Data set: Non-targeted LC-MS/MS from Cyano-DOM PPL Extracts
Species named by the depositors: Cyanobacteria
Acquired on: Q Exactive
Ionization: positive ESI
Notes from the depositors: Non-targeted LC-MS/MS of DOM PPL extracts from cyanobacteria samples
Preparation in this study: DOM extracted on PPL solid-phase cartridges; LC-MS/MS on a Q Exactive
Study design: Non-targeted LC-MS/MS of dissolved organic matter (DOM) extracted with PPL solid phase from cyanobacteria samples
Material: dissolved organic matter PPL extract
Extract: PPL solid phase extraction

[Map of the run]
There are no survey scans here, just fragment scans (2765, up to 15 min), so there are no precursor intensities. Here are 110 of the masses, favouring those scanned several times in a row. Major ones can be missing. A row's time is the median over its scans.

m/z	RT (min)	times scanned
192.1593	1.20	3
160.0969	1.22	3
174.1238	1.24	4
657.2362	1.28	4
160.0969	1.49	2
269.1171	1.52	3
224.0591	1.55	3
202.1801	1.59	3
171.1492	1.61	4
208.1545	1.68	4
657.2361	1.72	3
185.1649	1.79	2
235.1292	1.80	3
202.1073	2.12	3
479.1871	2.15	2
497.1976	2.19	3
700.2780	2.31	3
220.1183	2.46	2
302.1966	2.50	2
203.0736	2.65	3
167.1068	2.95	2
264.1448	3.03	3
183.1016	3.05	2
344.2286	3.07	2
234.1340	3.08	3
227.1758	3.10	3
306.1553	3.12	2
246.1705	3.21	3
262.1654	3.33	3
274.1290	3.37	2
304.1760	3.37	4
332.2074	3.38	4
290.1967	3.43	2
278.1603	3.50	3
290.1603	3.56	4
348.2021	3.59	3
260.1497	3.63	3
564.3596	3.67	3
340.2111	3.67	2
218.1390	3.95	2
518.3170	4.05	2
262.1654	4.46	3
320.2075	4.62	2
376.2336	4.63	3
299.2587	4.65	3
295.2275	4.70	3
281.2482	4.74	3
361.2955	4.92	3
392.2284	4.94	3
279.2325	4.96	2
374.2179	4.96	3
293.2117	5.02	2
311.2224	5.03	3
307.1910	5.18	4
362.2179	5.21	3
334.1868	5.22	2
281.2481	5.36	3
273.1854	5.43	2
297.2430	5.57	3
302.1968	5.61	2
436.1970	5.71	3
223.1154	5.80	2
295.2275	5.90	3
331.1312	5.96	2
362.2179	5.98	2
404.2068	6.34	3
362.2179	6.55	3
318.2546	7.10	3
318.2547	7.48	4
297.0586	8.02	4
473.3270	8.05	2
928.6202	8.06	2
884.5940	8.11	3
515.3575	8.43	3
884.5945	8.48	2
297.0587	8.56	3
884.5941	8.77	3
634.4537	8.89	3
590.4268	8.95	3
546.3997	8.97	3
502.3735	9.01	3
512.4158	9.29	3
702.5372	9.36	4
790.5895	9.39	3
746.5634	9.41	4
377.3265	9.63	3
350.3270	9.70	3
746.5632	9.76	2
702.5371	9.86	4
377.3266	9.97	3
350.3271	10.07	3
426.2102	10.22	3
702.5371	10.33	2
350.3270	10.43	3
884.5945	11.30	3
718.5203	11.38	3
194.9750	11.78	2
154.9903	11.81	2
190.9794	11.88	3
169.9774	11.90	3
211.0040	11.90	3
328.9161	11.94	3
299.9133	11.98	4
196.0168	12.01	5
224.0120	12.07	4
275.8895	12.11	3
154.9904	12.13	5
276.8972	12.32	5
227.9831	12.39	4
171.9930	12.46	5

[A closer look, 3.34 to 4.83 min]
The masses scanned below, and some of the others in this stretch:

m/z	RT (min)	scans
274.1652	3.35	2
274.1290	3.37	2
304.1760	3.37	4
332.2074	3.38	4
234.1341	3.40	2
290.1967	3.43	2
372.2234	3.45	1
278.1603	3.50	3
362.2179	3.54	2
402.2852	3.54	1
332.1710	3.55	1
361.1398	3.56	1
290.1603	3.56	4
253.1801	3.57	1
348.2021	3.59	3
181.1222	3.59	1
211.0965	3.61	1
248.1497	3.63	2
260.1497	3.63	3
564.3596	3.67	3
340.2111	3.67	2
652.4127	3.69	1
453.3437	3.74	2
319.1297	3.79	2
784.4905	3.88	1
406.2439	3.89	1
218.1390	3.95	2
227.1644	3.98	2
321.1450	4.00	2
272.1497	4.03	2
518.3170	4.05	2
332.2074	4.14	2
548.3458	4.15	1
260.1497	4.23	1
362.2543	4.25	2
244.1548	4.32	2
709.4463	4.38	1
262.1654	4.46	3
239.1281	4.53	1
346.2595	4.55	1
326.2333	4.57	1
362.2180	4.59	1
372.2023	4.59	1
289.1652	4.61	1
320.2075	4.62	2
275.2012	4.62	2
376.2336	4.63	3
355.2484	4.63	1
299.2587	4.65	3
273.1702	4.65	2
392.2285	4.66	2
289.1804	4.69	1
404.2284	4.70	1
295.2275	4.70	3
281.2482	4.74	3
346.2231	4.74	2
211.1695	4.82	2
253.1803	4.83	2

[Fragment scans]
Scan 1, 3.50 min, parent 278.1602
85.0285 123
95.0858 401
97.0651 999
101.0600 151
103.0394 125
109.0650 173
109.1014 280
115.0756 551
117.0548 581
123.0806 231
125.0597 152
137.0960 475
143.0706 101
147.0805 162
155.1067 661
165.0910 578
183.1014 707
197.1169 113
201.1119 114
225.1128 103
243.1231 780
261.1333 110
Ion C12H24NO6+, likely [M+NH4]+ of C12H20O6; structure open. Estimated probability 0.99.
Peak assignments:
- 85.0285 = C4H5O2+
- 95.0858 = C7H11+
- 97.0651 = C6H9O+
- 101.0600 = C5H9O2+
- 103.0394 = C4H7O3+
- 109.0650 = C7H9O+
- 109.1014 = C8H13+
- 115.0756 = C6H11O2+
- 117.0548 = C5H9O3+
- 123.0806 = C8H11O+
- 125.0597 = C7H9O2+
- 137.0960 = C9H13O+
- 143.0706 = C7H11O3+
- 147.0805 = C10H11O+
- 155.1067 = C9H15O2+
- 165.0910 = C10H13O2+
- 183.1014 = C10H15O3+
- 197.1169 = C11H17O3+
- 201.1119 = C10H17O4+ loss of C2H7NO2
- 225.1128 = C12H17O4+ loss of 2 H2O + NH3
- 243.1231 = C12H19O5+ loss of H2O + NH3
- 261.1333 = C12H21O6+ loss of NH3

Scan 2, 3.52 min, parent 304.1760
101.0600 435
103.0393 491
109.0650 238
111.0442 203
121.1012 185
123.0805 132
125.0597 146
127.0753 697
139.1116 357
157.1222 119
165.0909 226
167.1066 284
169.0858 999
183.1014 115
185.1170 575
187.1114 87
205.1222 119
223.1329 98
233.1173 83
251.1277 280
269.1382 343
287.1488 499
Ion C14H26NO6+, likely [M+NH4]+ of C14H22O6; structure open. Estimated probability 0.99.
Peak assignments:
- 101.0600 = C5H9O2+
- 103.0393 = C4H7O3+
- 109.0650 = C7H9O+
- 111.0442 = C6H7O2+
- 121.1012 = C9H13+
- 123.0805 = C8H11O+
- 125.0597 = C7H9O2+
- 127.0753 = C7H11O2+
- 139.1116 = C9H15O+
- 157.1222 = C9H17O2+
- 165.0909 = C10H13O2+
- 167.1066 = C10H15O2+
- 169.0858 = C9H13O3+
- 183.1014 = C10H15O3+
- 185.1170 = C10H17O3+
- 187.1114 = C13H15O+
- 205.1222 = C13H17O2+
- 223.1329 = C13H19O3+
- 233.1173 = C14H17O3+
- 251.1277 = C14H19O4+ loss of 2 H2O + NH3
- 269.1382 = C14H21O5+ loss of H2O + NH3
- 287.1488 = C14H23O6+ loss of NH3

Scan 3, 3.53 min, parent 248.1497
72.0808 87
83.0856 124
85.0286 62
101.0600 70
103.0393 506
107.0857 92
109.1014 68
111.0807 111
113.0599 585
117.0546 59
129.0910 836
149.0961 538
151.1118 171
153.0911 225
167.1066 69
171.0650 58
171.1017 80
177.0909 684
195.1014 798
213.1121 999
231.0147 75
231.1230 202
The ion is C11H22NO5+. Estimated probability 1.00.
Peak assignments:
- 83.0856 = C6H11+
- 85.0286 = C4H5O2+
- 101.0600 = C5H9O2+
- 103.0393 = C4H7O3+
- 107.0857 = C8H11+
- 109.1014 = C8H13+
- 111.0807 = C7H11O+
- 113.0599 = C6H9O2+
- 117.0546 = C5H9O3+
- 129.0910 = C7H13O2+
- 149.0961 = C10H13O+
- 151.1118 = C10H15O+
- 153.0911 = C9H13O2+
- 167.1066 = C10H15O2+
- 171.0650 = C8H11O4+
- 171.1017 = C9H15O3+ loss of C2H7NO2
- 177.0909 = C11H13O2+
- 195.1014 = C11H15O3+ loss of 2 H2O + NH3
- 213.1121 = C11H17O4+ loss of H2O + NH3
- 231.1230 = C11H19O5+ loss of NH3

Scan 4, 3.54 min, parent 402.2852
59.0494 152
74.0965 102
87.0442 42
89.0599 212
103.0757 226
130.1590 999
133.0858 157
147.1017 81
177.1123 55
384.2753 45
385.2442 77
Ion C21H40NO6+; neutral C21H39NO6, RDBE 3; structure open.
Peak assignments:
- 59.0494 = C3H7O+
- 74.0965 = C4H12N+
- 87.0442 = C4H7O2+
- 103.0757 = C5H11O2+
- 130.1590 = C8H20N+
- 147.1017 = C7H15O3+
- 384.2753 = C21H38NO5+ loss of H2O

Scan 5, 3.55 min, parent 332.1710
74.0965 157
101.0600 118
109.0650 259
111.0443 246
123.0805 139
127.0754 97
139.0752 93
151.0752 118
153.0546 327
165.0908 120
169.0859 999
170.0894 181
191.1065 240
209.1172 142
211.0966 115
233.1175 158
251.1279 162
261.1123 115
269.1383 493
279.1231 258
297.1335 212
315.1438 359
The ion is C15H26NO7+. Estimated probability 0.99.
Peak assignments:
- 101.0600 = C5H9O2+
- 109.0650 = C7H9O+
- 111.0443 = C6H7O2+
- 123.0805 = C8H11O+
- 127.0754 = C7H11O2+
- 139.0752 = C8H11O2+
- 151.0752 = C9H11O2+
- 153.0546 = C8H9O3+
- 165.0908 = C10H13O2+
- 169.0859 = C9H13O3+
- 191.1065 = C12H15O2+
- 209.1172 = C12H17O3+
- 211.0966 = C11H15O4+
- 233.1175 = C14H17O3+
- 251.1279 = C14H19O4+
- 261.1123 = C15H17O4+
- 269.1383 = C14H21O5+ loss of CH5NO2
- 279.1231 = C15H19O5+ loss of 2 H2O + NH3
- 297.1335 = C15H21O6+ loss of H2O + NH3
- 315.1438 = C15H23O7+ loss of NH3

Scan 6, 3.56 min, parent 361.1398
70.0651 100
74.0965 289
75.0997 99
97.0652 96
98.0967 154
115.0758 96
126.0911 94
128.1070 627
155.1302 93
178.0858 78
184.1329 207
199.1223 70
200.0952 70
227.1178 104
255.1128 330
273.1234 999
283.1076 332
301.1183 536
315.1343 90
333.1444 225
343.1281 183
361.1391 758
Ion C18H21N2O6+, likely [M+H]+ of C18H20N2O6; structure open. Estimated probability 0.85.
Peak assignments:
- 70.0651 = C4H8N+
- 74.0965 = C4H12N+
- 97.0652 = C6H9O+
- 98.0967 = C6H12N+
- 115.0758 = C6H11O2+
- 126.0911 = C7H12NO+
- 128.1070 = C7H14NO+
- 178.0858 = C10H12NO2+
- 199.1223 = C13H15N2+
- 227.1178 = C14H15N2O+
- 255.1128 = C15H15N2O2+
- 273.1234 = C15H17N2O3+ loss of C3H4O3
- 283.1076 = C16H15N2O3+ loss of C2H6O3
- 301.1183 = C16H17N2O4+ loss of C2H4O2
- 315.1343 = C17H19N2O4+ loss of CH2O2
- 333.1444 = C17H21N2O5+ loss of CO
- 343.1281 = C18H19N2O5+ loss of H2O
- 361.1391 = C18H21N2O6+ (precursor)

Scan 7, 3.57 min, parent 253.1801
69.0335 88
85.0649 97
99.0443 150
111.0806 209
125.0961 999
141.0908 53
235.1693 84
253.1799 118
The ion is C15H25O3+. Estimated probability 1.00.
Peak assignments:
- 69.0335 = C4H5O+
- 85.0649 = C5H9O+
- 99.0443 = C5H7O2+
- 111.0806 = C7H11O+
- 125.0961 = C8H13O+
- 141.0908 = C8H13O2+
- 235.1693 = C15H23O2+ loss of H2O
- 253.1799 = C15H25O3+ (precursor)

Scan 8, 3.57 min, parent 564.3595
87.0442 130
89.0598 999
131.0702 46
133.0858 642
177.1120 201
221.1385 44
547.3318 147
[M+NH4]+, C24H50O13, OCCOCCOCCOCCOCCOCCOCCOCCOCCOCCOCCOCCO, dodecaethylene glycol [level 2]. Belongs to Organooxygen compounds.
Peak assignments:
- 87.0442 = C4H7O2+
- 89.0598 = C4H9O2+ (*CCOCCO)
- 131.0702 = C6H11O3+
- 133.0858 = C6H13O3+ (*CCOCCOCCO)
- 177.1120 = C8H17O4+ (*CCOCCOCCOCCO)
- 221.1385 = C10H21O5+ (*CCOCCOCCOCCOCCO)
- 547.3318 = C24H51O13+ loss of NH3

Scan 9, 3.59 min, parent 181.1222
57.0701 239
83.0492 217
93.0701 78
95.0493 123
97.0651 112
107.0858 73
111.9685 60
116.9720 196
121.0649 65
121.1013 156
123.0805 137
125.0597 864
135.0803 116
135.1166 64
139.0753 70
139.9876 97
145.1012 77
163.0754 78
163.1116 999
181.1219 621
Ion C11H17O2+, likely [M+H]+ of C11H16O2; structure open. Estimated probability 0.92.
Peak assignments:
- 57.0701 = C4H9+
- 83.0492 = C5H7O+ loss of C6H10O
- 93.0701 = C7H9+ loss of C4H8O2
- 95.0493 = C6H7O+ loss of C5H10O
- 97.0651 = C6H9O+ loss of C5H8O
- 107.0858 = C8H11+ loss of C3H6O2
- 121.0649 = C8H9O+ loss of C3H8O
- 121.1013 = C9H13+ loss of C2H4O2
- 123.0805 = C8H11O+ loss of C3H6O
- 125.0597 = C7H9O2+ loss of C4H8
- 135.0803 = C9H11O+ loss of C2H6O
- 135.1166 = C10H15+ loss of CH2O2
- 139.0753 = C8H11O2+ loss of C3H6
- 145.1012 = C11H13+ loss of 2 H2O
- 163.1116 = C11H15O+ loss of H2O
- 181.1219 = C11H17O2+ (precursor)
Chance of each structure for C11H16O2 [M+H]+:
- 3-methyl-1-(7-oxabicyclo[2.2.1]heptan-2-yl)but-2-en-1-one, CC(C)=CC(=O)C1CC2CCC1O2 (10%)
- 2,2-dimethyl-5,6,7,8-tetrahydro-3H-chromen-4-one, CC1(C)CC(=O)C2=C(CCCC2)O1 (6%)
- CC(C)=CC(=O)CC1CCCC1=O (in silico) (3%)
- something else (81%)

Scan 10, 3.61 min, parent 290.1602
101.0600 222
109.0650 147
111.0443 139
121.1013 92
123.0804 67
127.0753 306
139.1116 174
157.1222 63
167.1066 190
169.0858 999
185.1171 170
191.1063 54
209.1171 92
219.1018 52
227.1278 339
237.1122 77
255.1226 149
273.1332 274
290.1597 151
The ion is C13H24NO6+. Estimated probability 0.98.
Peak assignments:
- 101.0600 = C5H9O2+
- 109.0650 = C7H9O+
- 111.0443 = C6H7O2+
- 121.1013 = C9H13+
- 123.0804 = C8H11O+
- 127.0753 = C7H11O2+
- 139.1116 = C9H15O+
- 157.1222 = C9H17O2+
- 167.1066 = C10H15O2+
- 169.0858 = C9H13O3+
- 185.1171 = C10H17O3+
- 191.1063 = C12H15O2+
- 209.1171 = C12H17O3+
- 219.1018 = C13H15O3+
- 227.1278 = C12H19O4+ loss of CH5NO2
- 237.1122 = C13H17O4+ loss of 2 H2O + NH3
- 255.1226 = C13H19O5+ loss of H2O + NH3
- 273.1332 = C13H21O6+ loss of NH3
- 290.1597 = C13H24NO6+ (precursor)

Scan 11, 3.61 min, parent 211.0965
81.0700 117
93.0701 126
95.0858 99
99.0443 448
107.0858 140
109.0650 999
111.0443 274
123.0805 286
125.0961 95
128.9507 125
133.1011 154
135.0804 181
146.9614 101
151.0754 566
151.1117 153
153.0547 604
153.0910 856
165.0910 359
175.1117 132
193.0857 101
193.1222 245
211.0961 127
The ion is C11H15O4+. Estimated probability 1.00.
Peak assignments:
- 81.0700 = C6H9+
- 93.0701 = C7H9+
- 95.0858 = C7H11+
- 99.0443 = C5H7O2+
- 107.0858 = C8H11+
- 109.0650 = C7H9O+
- 111.0443 = C6H7O2+
- 123.0805 = C8H11O+ loss of C3H4O3
- 125.0961 = C8H13O+ loss of C3H2O3
- 133.1011 = C10H13+ loss of CH2O4
- 135.0804 = C9H11O+ loss of C2H4O3
- 151.0754 = C9H11O2+ loss of C2H4O2
- 153.0547 = C8H9O3+ loss of C3H6O
- 153.0910 = C9H13O2+ loss of C2H2O2
- 165.0910 = C10H13O2+ loss of CH2O2
- 193.0857 = C11H13O3+ loss of H2O
- 211.0961 = C11H15O4+ (precursor)

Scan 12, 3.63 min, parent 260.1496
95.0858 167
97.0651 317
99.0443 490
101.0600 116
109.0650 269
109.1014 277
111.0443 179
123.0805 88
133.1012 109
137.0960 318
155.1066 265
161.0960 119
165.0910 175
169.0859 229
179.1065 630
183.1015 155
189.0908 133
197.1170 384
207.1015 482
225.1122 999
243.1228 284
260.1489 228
The ion is C12H22NO5+. Estimated probability 1.00.
Peak assignments:
- 95.0858 = C7H11+
- 97.0651 = C6H9O+
- 99.0443 = C5H7O2+
- 101.0600 = C5H9O2+
- 109.0650 = C7H9O+
- 109.1014 = C8H13+
- 111.0443 = C6H7O2+
- 123.0805 = C8H11O+
- 133.1012 = C10H13+
- 137.0960 = C9H13O+
- 155.1066 = C9H15O2+
- 161.0960 = C11H13O+
- 165.0910 = C10H13O2+
- 169.0859 = C9H13O3+ loss of C3H9NO2
- 179.1065 = C11H15O2+
- 183.1015 = C10H15O3+ loss of C2H7NO2
- 189.0908 = C12H13O2+
- 197.1170 = C11H17O3+ loss of CH5NO2
- 207.1015 = C12H15O3+ loss of 2 H2O + NH3
- 225.1122 = C12H17O4+ loss of H2O + NH3
- 243.1228 = C12H19O5+ loss of NH3
- 260.1489 = C12H22NO5+ (precursor)

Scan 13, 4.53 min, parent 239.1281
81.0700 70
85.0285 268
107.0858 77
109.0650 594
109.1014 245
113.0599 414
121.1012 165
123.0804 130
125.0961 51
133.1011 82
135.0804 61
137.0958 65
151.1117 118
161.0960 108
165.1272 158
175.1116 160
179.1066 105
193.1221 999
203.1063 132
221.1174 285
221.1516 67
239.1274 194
Ion C13H19O4+, likely [M+H]+ of C13H18O4; structure open. Estimated probability 0.89.
Peak assignments:
- 81.0700 = C6H9+
- 85.0285 = C4H5O2+
- 107.0858 = C8H11+
- 109.0650 = C7H9O+
- 109.1014 = C8H13+
- 113.0599 = C6H9O2+
- 121.1012 = C9H13+
- 123.0804 = C8H11O+
- 125.0961 = C8H13O+
- 133.1011 = C10H13+
- 135.0804 = C9H11O+
- 137.0958 = C9H13O+
- 151.1117 = C10H15O+ loss of C3H4O3
- 161.0960 = C11H13O+ loss of C2H6O3
- 165.1272 = C11H17O+ loss of C2H2O3
- 175.1116 = C12H15O+ loss of CH2O2 + H2O
- 179.1066 = C11H15O2+ loss of C2H4O2
- 193.1221 = C12H17O2+ loss of CH2O2
- 203.1063 = C13H15O2+ loss of 2 H2O
- 221.1174 = C13H17O3+ loss of H2O
- 239.1274 = C13H19O4+ (precursor)

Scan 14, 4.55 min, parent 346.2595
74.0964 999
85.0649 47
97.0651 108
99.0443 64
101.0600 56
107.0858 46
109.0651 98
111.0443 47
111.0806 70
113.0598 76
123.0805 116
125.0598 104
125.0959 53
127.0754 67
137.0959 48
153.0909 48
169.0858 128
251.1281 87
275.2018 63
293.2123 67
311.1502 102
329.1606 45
The ion is C18H36NO5+. Estimated probability 0.92.
Peak assignments:
- 85.0649 = C5H9O+
- 97.0651 = C6H9O+
- 99.0443 = C5H7O2+
- 101.0600 = C5H9O2+
- 107.0858 = C8H11+
- 109.0651 = C7H9O+
- 111.0443 = C6H7O2+
- 111.0806 = C7H11O+
- 113.0598 = C6H9O2+
- 123.0805 = C8H11O+
- 125.0598 = C7H9O2+
- 125.0959 = C8H13O+
- 127.0754 = C7H11O2+
- 137.0959 = C9H13O+
- 153.0909 = C9H13O2+
- 169.0858 = C9H13O3+
- 275.2018 = C18H27O2+
- 293.2123 = C18H29O3+ loss of 2 H2O + NH3

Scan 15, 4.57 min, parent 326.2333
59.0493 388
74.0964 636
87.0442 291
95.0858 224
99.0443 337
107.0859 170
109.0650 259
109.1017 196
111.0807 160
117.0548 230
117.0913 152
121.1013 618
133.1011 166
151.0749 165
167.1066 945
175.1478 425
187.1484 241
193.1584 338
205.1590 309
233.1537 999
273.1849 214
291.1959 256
The ion is C18H32NO4+. Estimated probability 0.94.
Peak assignments:
- 59.0493 = C3H7O+
- 87.0442 = C4H7O2+
- 95.0858 = C7H11+
- 99.0443 = C5H7O2+
- 107.0859 = C8H11+
- 109.0650 = C7H9O+
- 109.1017 = C8H13+
- 111.0807 = C7H11O+
- 117.0548 = C5H9O3+
- 117.0913 = C6H13O2+
- 121.1013 = C9H13+
- 133.1011 = C10H13+
- 151.0749 = C9H11O2+
- 167.1066 = C10H15O2+
- 175.1478 = C13H19+
- 193.1584 = C13H21O+
- 205.1590 = C14H21O+
- 233.1537 = C15H21O2+
- 273.1849 = C18H25O2+ loss of 2 H2O + NH3
- 291.1959 = C18H27O3+ loss of H2O + NH3

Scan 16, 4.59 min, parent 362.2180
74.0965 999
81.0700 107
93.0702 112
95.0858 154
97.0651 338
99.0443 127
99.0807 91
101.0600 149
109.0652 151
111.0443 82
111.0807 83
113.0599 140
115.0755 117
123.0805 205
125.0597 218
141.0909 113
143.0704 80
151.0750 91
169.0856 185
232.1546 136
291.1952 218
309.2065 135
The ion is C17H32NO7+. Estimated probability 0.98.
Peak assignments:
- 81.0700 = C6H9+
- 93.0702 = C7H9+
- 95.0858 = C7H11+
- 97.0651 = C6H9O+
- 99.0443 = C5H7O2+
- 99.0807 = C6H11O+
- 101.0600 = C5H9O2+
- 109.0652 = C7H9O+
- 111.0443 = C6H7O2+
- 111.0807 = C7H11O+
- 113.0599 = C6H9O2+
- 115.0755 = C6H11O2+
- 123.0805 = C8H11O+
- 125.0597 = C7H9O2+
- 141.0909 = C8H13O2+
- 143.0704 = C7H11O3+
- 151.0750 = C9H11O2+
- 169.0856 = C9H13O3+
- 232.1546 = C11H22NO4+

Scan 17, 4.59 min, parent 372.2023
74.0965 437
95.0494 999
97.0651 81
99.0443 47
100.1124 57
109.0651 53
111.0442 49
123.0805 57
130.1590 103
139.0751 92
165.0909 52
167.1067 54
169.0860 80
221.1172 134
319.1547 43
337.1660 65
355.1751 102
The ion is C18H30NO7+. Estimated probability 0.99.
Peak assignments:
- 95.0494 = C6H7O+
- 97.0651 = C6H9O+
- 99.0443 = C5H7O2+
- 109.0651 = C7H9O+
- 111.0442 = C6H7O2+
- 123.0805 = C8H11O+
- 139.0751 = C8H11O2+
- 165.0909 = C10H13O2+
- 167.1067 = C10H15O2+
- 169.0860 = C9H13O3+
- 221.1172 = C13H17O3+
- 319.1547 = C18H23O5+ loss of 2 H2O + NH3
- 337.1660 = C18H25O6+ loss of H2O + NH3
- 355.1751 = C18H27O7+ loss of NH3

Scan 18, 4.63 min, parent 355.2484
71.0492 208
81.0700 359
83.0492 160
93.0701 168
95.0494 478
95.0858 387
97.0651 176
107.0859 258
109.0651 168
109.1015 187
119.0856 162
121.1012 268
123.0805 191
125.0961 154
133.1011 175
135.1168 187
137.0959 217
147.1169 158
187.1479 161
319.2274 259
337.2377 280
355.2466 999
The ion is C20H35O5+. Estimated probability 1.00.
Peak assignments:
- 71.0492 = C4H7O+
- 81.0700 = C6H9+
- 83.0492 = C5H7O+
- 93.0701 = C7H9+
- 95.0494 = C6H7O+
- 95.0858 = C7H11+
- 97.0651 = C6H9O+
- 107.0859 = C8H11+
- 109.0651 = C7H9O+
- 109.1015 = C8H13+
- 119.0856 = C9H11+
- 121.1012 = C9H13+
- 123.0805 = C8H11O+
- 125.0961 = C8H13O+
- 133.1011 = C10H13+
- 135.1168 = C10H15+
- 137.0959 = C9H13O+
- 147.1169 = C11H15+
- 187.1479 = C14H19+
- 319.2274 = C20H31O3+ loss of 2 H2O
- 337.2377 = C20H33O4+ loss of H2O
- 355.2466 = C20H35O5+ (precursor)

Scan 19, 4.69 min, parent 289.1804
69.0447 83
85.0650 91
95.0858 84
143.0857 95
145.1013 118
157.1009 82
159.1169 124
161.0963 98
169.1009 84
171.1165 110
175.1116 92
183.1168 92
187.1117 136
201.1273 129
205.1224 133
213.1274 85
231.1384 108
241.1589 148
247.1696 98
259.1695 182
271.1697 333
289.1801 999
The ion is C18H25O3+. Estimated probability 1.00.
Peak assignments:
- 85.0650 = C5H9O+
- 95.0858 = C7H11+
- 143.0857 = C11H11+
- 145.1013 = C11H13+
- 157.1009 = C12H13+
- 159.1169 = C12H15+
- 161.0963 = C11H13O+
- 169.1009 = C13H13+
- 171.1165 = C13H15+
- 175.1116 = C12H15O+
- 183.1168 = C14H15+
- 187.1117 = C13H15O+
- 201.1273 = C14H17O+ loss of C4H8O2
- 205.1224 = C13H17O2+ loss of C5H8O
- 213.1274 = C15H17O+ loss of C3H8O2
- 231.1384 = C15H19O2+ loss of C3H6O
- 241.1589 = C17H21O+ loss of CH4O2
- 247.1696 = C16H23O2+ loss of C2H2O
- 259.1695 = C17H23O2+ loss of CH2O
- 271.1697 = C18H23O2+ loss of H2O
- 289.1801 = C18H25O3+ (precursor)

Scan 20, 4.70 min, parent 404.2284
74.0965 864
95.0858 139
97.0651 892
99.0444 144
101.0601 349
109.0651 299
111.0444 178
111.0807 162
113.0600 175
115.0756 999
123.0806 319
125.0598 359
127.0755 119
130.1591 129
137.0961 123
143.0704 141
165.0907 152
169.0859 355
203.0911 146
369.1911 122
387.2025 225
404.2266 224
The ion is C19H34NO8+. Estimated probability 0.92.
Peak assignments:
- 95.0858 = C7H11+
- 97.0651 = C6H9O+
- 99.0444 = C5H7O2+
- 101.0601 = C5H9O2+
- 109.0651 = C7H9O+
- 111.0444 = C6H7O2+
- 111.0807 = C7H11O+
- 113.0600 = C6H9O2+
- 115.0756 = C6H11O2+
- 123.0806 = C8H11O+
- 125.0598 = C7H9O2+
- 127.0755 = C7H11O2+
- 137.0961 = C9H13O+
- 143.0704 = C7H11O3+
- 165.0907 = C10H13O2+
- 169.0859 = C9H13O3+
- 203.0911 = C9H15O5+
- 369.1911 = C19H29O7+ loss of H2O + NH3
- 387.2025 = C19H31O8+ loss of NH3
- 404.2266 = C19H34NO8+ (precursor)

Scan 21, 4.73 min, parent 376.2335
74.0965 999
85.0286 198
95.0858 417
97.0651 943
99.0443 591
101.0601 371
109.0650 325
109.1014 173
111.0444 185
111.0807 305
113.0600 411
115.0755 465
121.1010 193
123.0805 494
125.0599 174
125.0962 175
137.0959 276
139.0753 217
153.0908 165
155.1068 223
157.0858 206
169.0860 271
The ion is C18H34NO7+. Estimated probability 0.98.
Peak assignments:
- 85.0286 = C4H5O2+
- 95.0858 = C7H11+
- 97.0651 = C6H9O+
- 99.0443 = C5H7O2+
- 101.0601 = C5H9O2+
- 109.0650 = C7H9O+
- 109.1014 = C8H13+
- 111.0444 = C6H7O2+
- 111.0807 = C7H11O+
- 113.0600 = C6H9O2+
- 115.0755 = C6H11O2+
- 121.1010 = C9H13+
- 123.0805 = C8H11O+
- 125.0599 = C7H9O2+
- 125.0962 = C8H13O+
- 137.0959 = C9H13O+
- 139.0753 = C8H11O2+
- 153.0908 = C9H13O2+
- 155.1068 = C9H15O2+
- 157.0858 = C8H13O3+
- 169.0860 = C9H13O3+

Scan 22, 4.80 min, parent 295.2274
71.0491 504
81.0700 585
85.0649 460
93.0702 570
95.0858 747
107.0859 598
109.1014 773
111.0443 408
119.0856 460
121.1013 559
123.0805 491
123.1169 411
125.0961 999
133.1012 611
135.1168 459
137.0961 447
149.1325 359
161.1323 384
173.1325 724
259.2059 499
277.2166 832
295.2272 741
The ion is C18H31O3+. Estimated probability 1.00.
Peak assignments:
- 71.0491 = C4H7O+
- 81.0700 = C6H9+
- 85.0649 = C5H9O+
- 93.0702 = C7H9+
- 95.0858 = C7H11+
- 107.0859 = C8H11+
- 109.1014 = C8H13+
- 111.0443 = C6H7O2+
- 119.0856 = C9H11+
- 121.1013 = C9H13+
- 123.0805 = C8H11O+
- 123.1169 = C9H15+
- 125.0961 = C8H13O+
- 133.1012 = C10H13+
- 135.1168 = C10H15+
- 137.0961 = C9H13O+
- 149.1325 = C11H17+
- 161.1323 = C12H17+
- 259.2059 = C18H27O+ loss of 2 H2O
- 277.2166 = C18H29O2+ loss of H2O
- 295.2272 = C18H31O3+ (precursor)

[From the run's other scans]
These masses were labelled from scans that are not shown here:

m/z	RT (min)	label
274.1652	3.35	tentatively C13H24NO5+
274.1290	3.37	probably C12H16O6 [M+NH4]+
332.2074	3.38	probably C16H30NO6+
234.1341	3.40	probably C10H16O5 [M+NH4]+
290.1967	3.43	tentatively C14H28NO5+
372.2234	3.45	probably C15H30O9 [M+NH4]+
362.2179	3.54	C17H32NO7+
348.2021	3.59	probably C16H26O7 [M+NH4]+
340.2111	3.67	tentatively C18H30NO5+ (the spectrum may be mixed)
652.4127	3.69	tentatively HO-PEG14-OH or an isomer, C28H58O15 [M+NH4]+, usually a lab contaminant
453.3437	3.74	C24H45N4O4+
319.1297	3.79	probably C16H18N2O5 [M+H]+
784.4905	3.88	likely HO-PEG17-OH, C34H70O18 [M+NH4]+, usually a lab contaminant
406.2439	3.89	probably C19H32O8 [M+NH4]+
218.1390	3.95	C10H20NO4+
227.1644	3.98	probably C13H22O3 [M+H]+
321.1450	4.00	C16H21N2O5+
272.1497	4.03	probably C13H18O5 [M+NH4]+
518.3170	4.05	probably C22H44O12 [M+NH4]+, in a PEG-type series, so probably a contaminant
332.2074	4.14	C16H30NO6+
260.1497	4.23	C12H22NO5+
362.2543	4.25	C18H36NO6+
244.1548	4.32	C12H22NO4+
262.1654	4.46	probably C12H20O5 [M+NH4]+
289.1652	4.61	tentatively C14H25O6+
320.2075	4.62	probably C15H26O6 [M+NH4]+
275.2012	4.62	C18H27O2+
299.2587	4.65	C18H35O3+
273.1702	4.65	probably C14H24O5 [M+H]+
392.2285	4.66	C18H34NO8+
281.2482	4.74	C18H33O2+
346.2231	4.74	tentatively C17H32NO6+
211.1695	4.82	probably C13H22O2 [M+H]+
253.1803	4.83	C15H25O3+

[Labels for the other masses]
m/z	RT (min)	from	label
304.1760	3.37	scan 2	probably C14H22O6 [M+NH4]+
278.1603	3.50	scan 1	probably C12H20O6 [M+NH4]+
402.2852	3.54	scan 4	C21H40NO6+
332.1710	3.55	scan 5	C15H26NO7+
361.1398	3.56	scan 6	probably C18H20N2O6 [M+H]+
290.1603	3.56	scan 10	C13H24NO6+
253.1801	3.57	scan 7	C15H25O3+
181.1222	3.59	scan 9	probably C11H16O2 [M+H]+
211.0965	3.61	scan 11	C11H15O4+
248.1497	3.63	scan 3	C11H22NO5+
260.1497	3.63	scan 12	C12H22NO5+
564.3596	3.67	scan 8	putatively dodecaethylene glycol, C24H50O13 [M+NH4]+, usually a lab contaminant
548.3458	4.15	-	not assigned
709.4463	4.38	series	likely a PEG-type polymer or detergent, in a series with steps of C2H4O
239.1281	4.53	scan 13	probably C13H18O4 [M+H]+
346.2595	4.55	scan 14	C18H36NO5+
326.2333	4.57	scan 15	C18H32NO4+
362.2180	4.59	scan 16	C17H32NO7+
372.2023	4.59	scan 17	C18H30NO7+
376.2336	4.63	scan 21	C18H34NO7+
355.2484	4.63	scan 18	C20H35O5+
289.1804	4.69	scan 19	C18H25O3+
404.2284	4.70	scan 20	C19H34NO8+
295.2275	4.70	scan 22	C18H31O3+